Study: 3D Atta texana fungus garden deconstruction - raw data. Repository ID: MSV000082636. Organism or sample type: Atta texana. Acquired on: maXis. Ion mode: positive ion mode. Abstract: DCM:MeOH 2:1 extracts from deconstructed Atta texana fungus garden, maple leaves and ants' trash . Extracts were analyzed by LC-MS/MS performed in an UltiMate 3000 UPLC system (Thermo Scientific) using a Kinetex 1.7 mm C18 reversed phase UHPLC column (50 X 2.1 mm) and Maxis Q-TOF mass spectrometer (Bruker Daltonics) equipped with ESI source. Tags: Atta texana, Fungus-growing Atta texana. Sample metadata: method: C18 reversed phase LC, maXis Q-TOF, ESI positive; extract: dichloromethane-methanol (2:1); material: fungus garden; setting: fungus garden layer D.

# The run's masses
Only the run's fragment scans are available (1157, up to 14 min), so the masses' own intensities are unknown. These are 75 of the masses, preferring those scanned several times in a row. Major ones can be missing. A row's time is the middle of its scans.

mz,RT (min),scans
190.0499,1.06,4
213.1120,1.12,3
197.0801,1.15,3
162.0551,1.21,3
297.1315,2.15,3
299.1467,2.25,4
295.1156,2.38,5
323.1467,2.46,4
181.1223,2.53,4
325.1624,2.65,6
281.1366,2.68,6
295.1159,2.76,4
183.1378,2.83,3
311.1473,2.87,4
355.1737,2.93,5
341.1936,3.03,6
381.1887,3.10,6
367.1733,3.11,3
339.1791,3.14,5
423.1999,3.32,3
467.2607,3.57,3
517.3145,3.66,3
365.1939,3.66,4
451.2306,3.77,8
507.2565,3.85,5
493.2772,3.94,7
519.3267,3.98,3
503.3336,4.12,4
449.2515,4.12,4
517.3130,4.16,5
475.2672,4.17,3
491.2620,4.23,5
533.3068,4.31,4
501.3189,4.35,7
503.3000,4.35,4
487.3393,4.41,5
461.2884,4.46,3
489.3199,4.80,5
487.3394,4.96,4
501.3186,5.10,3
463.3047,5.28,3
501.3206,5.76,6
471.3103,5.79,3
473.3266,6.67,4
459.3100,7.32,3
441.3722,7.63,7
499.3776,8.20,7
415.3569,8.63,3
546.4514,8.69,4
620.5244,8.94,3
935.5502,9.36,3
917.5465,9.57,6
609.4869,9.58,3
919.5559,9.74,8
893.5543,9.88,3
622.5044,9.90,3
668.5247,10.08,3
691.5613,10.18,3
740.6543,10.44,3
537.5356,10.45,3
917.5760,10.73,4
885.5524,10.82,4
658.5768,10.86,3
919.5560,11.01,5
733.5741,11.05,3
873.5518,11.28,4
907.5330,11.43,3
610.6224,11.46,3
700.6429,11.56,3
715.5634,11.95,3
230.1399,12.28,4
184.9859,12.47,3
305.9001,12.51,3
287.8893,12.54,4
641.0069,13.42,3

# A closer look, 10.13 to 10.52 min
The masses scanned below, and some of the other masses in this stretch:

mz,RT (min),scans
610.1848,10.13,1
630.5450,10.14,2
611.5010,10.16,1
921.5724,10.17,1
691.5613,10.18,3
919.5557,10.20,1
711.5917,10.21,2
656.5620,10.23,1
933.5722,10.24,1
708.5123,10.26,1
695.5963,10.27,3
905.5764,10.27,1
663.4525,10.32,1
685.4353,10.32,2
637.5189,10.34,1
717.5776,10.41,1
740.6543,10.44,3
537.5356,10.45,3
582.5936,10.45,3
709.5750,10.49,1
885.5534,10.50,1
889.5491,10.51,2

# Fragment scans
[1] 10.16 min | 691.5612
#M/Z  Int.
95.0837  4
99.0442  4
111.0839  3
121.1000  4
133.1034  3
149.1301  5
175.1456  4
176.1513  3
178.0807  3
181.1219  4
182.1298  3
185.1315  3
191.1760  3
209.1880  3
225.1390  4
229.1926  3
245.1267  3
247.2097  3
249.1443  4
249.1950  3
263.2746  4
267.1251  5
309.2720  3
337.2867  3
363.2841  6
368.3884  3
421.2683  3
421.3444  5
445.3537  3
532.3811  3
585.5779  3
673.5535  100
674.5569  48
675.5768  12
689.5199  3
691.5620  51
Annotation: Likely inorganic or metal-containing ion. A better scan would help confirm this. Confidence 0.78.

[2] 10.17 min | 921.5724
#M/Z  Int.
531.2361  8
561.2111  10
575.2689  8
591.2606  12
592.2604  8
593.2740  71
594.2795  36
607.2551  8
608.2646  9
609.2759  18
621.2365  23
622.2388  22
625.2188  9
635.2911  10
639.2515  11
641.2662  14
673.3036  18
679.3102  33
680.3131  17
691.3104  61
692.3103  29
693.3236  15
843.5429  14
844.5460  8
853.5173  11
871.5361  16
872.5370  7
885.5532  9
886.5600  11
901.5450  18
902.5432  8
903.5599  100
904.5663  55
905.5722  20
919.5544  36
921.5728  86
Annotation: Ion formula probably C55H77N4O8+. Confidence 0.57.
Annotated peaks:
m/z 591.2606 C35H35N4O5+
m/z 593.2740 C35H37N4O5+
m/z 594.2795 C32H40N3O8+
m/z 607.2551 C35H35N4O6+
m/z 608.2646 C37H38NO7+
m/z 621.2365 C37H35NO8+•
m/z 622.2388 C35H34N4O7+•
m/z 679.3102 C39H43N4O7+
m/z 691.3104 C42H45NO8+•
m/z 692.3103 C41H44N2O8+•
m/z 843.5429 C53H71N4O5+ (C2H6O3 lost)
m/z 871.5361 C54H71N4O6+
m/z 885.5532 C55H73N4O6+ (2 H2O lost)
m/z 886.5600 C55H74N4O6+•
m/z 903.5599 C55H75N4O7+ (H2O lost)
m/z 904.5663 C55H76N4O7+•
m/z 921.5728 C55H77N4O8+ precursor

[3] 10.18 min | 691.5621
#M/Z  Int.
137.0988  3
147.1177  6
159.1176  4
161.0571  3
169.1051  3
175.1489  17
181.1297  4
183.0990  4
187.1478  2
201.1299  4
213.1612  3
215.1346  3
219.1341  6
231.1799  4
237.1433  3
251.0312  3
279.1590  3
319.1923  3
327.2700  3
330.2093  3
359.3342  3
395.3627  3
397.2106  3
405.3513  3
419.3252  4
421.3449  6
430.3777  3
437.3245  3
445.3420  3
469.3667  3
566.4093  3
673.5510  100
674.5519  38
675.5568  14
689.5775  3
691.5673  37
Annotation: Likely inorganic or metal-containing ion. Confidence 0.80.

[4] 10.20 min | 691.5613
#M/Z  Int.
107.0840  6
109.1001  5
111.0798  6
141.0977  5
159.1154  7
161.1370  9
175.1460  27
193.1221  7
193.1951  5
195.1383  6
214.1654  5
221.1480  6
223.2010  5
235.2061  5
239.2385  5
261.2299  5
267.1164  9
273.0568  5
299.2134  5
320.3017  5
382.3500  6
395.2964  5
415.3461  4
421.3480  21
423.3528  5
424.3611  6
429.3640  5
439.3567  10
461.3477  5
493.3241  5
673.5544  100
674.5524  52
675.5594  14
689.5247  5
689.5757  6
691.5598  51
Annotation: Likely inorganic or metal-containing ion. A better scan would help confirm this. Confidence 0.78.

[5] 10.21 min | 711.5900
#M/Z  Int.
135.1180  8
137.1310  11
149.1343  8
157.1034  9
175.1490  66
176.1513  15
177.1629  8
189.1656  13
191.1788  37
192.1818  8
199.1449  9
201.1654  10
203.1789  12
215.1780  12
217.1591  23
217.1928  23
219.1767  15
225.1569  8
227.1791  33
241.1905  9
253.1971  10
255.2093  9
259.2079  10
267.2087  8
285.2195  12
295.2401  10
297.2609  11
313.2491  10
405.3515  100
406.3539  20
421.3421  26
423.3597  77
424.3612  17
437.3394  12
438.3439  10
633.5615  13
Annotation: C46H79O5+; most likely C46H78O5 as [M+H]+. No structure assigned. A better scan would help confirm this. Confidence 0.70.
Ranked candidates for C46H78O5 [M+H]+:
CCCCCCCCCCCCCCCC(=O)OC1CCC2(C)C3CCC4(C)C(C5CC(C6OC6(C)C)OC5O)CCC4(C)C3=CCC2C1(C)C (0.29)
not listed (0.71)
Annotated peaks:
m/z 177.1629 C13H21+
m/z 191.1788 C14H23+
m/z 203.1789 C15H23+
m/z 217.1591 C15H21O+
m/z 227.1791 C17H23+
m/z 255.2093 C19H27+
m/z 285.2195 C20H29O+
m/z 405.3515 C30H45+
m/z 423.3597 C30H47O+
m/z 437.3394 C30H45O2+
m/z 633.5615 C44H73O2+ (C2H6O3 lost)

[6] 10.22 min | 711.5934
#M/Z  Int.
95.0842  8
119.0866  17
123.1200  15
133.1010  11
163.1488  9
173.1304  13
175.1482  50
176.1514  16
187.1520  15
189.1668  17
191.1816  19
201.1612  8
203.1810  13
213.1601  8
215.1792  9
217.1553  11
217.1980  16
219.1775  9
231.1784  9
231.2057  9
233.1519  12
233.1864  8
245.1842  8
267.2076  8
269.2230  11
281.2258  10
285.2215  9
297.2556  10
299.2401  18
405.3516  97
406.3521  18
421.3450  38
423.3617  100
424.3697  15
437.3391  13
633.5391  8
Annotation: Ion formula probably C46H79O5+. Confidence 0.59.
Annotated peaks:
m/z 163.1488 C12H19+
m/z 175.1482 C13H19+
m/z 215.1792 C16H23+
m/z 281.2258 C21H29+
m/z 285.2215 C20H29O+
m/z 405.3516 C30H45+
m/z 421.3450 C30H45O+
m/z 423.3617 C30H47O+
m/z 424.3697 C30H48O+•
m/z 437.3391 C30H45O2+

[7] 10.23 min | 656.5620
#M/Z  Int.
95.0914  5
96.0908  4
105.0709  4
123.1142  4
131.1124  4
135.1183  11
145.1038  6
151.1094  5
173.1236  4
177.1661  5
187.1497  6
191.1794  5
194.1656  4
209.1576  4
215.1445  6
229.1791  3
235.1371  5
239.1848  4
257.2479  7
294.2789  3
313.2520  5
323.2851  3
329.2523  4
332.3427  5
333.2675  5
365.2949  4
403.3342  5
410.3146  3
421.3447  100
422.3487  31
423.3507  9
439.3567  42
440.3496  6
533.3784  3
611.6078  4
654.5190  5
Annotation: Ion formula probably C42H74NO4+. Much of the strong signal is not assigned to this ion.

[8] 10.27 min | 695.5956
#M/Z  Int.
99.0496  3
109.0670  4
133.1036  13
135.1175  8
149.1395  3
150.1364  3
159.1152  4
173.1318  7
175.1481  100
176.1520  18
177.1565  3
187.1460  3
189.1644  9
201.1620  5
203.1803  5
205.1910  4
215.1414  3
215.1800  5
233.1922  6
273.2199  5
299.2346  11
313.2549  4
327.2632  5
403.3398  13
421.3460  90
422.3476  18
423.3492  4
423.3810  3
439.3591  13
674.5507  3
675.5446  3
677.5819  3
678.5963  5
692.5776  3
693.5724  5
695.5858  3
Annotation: Ion formula probably C46H79O4+. Confidence 0.81.
Annotated peaks:
m/z 173.1318 C13H17+
m/z 175.1481 C13H19+
m/z 189.1644 C14H21+
m/z 203.1803 C15H23+
m/z 215.1800 C16H23+
m/z 273.2199 C19H29O+
m/z 421.3460 C30H45O+

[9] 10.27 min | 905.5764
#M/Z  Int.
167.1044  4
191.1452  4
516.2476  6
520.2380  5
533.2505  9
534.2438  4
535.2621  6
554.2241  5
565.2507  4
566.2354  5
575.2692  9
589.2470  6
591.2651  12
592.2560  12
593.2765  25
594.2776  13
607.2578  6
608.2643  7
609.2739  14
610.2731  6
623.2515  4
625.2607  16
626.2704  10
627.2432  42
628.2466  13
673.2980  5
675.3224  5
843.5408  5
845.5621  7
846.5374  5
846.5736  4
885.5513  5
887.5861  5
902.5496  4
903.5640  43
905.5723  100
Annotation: Ion formula probably C55H77N4O7+. Another ion of the same compound would help confirm this.

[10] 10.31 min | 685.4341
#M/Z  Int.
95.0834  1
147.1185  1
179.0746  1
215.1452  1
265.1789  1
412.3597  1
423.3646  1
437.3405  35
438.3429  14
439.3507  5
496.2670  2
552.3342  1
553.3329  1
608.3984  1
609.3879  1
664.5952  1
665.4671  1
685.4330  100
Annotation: Ion formula probably C42H63NaO4P+. Another ion of the same compound would help confirm this.

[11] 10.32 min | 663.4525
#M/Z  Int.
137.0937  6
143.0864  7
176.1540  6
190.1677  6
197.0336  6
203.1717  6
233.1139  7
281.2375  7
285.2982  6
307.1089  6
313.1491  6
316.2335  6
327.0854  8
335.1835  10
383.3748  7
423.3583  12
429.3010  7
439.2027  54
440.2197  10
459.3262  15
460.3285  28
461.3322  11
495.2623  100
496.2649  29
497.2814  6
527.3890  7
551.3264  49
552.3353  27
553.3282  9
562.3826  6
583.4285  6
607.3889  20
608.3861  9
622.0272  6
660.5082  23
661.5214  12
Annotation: Ion formula C42H64O4P+; adduct and structure open.

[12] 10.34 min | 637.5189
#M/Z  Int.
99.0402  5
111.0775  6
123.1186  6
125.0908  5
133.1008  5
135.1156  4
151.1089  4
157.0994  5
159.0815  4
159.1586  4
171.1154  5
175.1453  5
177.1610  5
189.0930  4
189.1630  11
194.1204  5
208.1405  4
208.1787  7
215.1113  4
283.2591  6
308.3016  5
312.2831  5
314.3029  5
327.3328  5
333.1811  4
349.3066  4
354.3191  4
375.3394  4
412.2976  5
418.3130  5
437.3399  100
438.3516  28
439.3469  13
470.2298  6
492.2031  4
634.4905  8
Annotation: Ion formula probably C42H69O4+. Confidence 0.57.
Annotated peaks:
m/z 189.1630 C14H21+
m/z 437.3399 C30H45O2+

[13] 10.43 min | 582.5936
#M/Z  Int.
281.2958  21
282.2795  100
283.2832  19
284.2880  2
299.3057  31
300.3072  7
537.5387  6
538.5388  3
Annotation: Likely N-[2-(hexadecanoylamino)ethyl]octadecanamide, CCCCCCCCCCCCCCCCCC(=O)NCCNC(=O)CCCCCCCCCCCCCCC or a close isomer (C36H72N2O2, [M+NH4]+). Confidence 0.71.
Annotated peaks:
m/z 281.2958 C18H37N2+
m/z 282.2795 C18H36NO+
m/z 299.3057 C18H39N2O+

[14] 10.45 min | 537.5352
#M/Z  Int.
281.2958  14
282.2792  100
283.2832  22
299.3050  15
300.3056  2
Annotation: Tentatively N-[2-(hexadecanoylamino)ethyl]hexadecanamide, CCCCCCCCCCCCCCCC(=O)NCCNC(=O)CCCCCCCCCCCCCCC or a related isomer (C34H68N2O2, [M+H]+). Confidence 0.68.
Annotated peaks:
m/z 281.2958 C18H37N2+
m/z 282.2792 C18H36NO+
m/z 299.3050 C18H39N2O+

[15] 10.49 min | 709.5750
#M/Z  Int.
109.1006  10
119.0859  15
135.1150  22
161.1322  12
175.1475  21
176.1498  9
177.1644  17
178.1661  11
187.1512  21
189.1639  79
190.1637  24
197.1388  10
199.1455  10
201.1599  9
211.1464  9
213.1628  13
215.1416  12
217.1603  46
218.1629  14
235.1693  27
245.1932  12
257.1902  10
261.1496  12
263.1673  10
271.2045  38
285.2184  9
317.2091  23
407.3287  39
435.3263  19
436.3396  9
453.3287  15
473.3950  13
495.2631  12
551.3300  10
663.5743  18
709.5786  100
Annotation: C46H77O5+; most likely C46H76O5 as [M+H]+. No structure assigned.

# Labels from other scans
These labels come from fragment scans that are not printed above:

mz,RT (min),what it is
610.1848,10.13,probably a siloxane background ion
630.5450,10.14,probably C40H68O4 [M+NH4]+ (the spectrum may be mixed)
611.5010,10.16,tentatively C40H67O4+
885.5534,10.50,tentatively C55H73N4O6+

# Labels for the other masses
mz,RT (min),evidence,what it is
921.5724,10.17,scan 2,tentatively C55H77N4O8+
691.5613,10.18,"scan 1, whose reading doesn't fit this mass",unlabelled
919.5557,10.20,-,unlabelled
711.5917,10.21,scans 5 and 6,probably C46H78O5 [M+H]+
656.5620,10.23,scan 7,tentatively C42H74NO4+ (the spectrum may be mixed)
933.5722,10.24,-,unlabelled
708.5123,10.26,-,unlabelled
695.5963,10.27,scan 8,tentatively C46H79O4+
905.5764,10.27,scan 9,tentatively C55H77N4O7+
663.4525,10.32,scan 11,probably C42H64O4P+
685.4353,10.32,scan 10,tentatively C42H63NaO4P+
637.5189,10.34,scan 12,tentatively C42H69O4+
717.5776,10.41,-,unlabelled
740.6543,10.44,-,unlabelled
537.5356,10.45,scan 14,"tentatively N-[2-(hexadecanoylamino)ethyl]hexadecanamide or an isomer, C34H68N2O2 [M+H]+, usually a lab contaminant"
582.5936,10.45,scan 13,"likely N-[2-(hexadecanoylamino)ethyl]octadecanamide or an isomer, C36H72N2O2 [M+NH4]+, usually a lab contaminant"
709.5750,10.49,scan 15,probably C46H76O5 [M+H]+
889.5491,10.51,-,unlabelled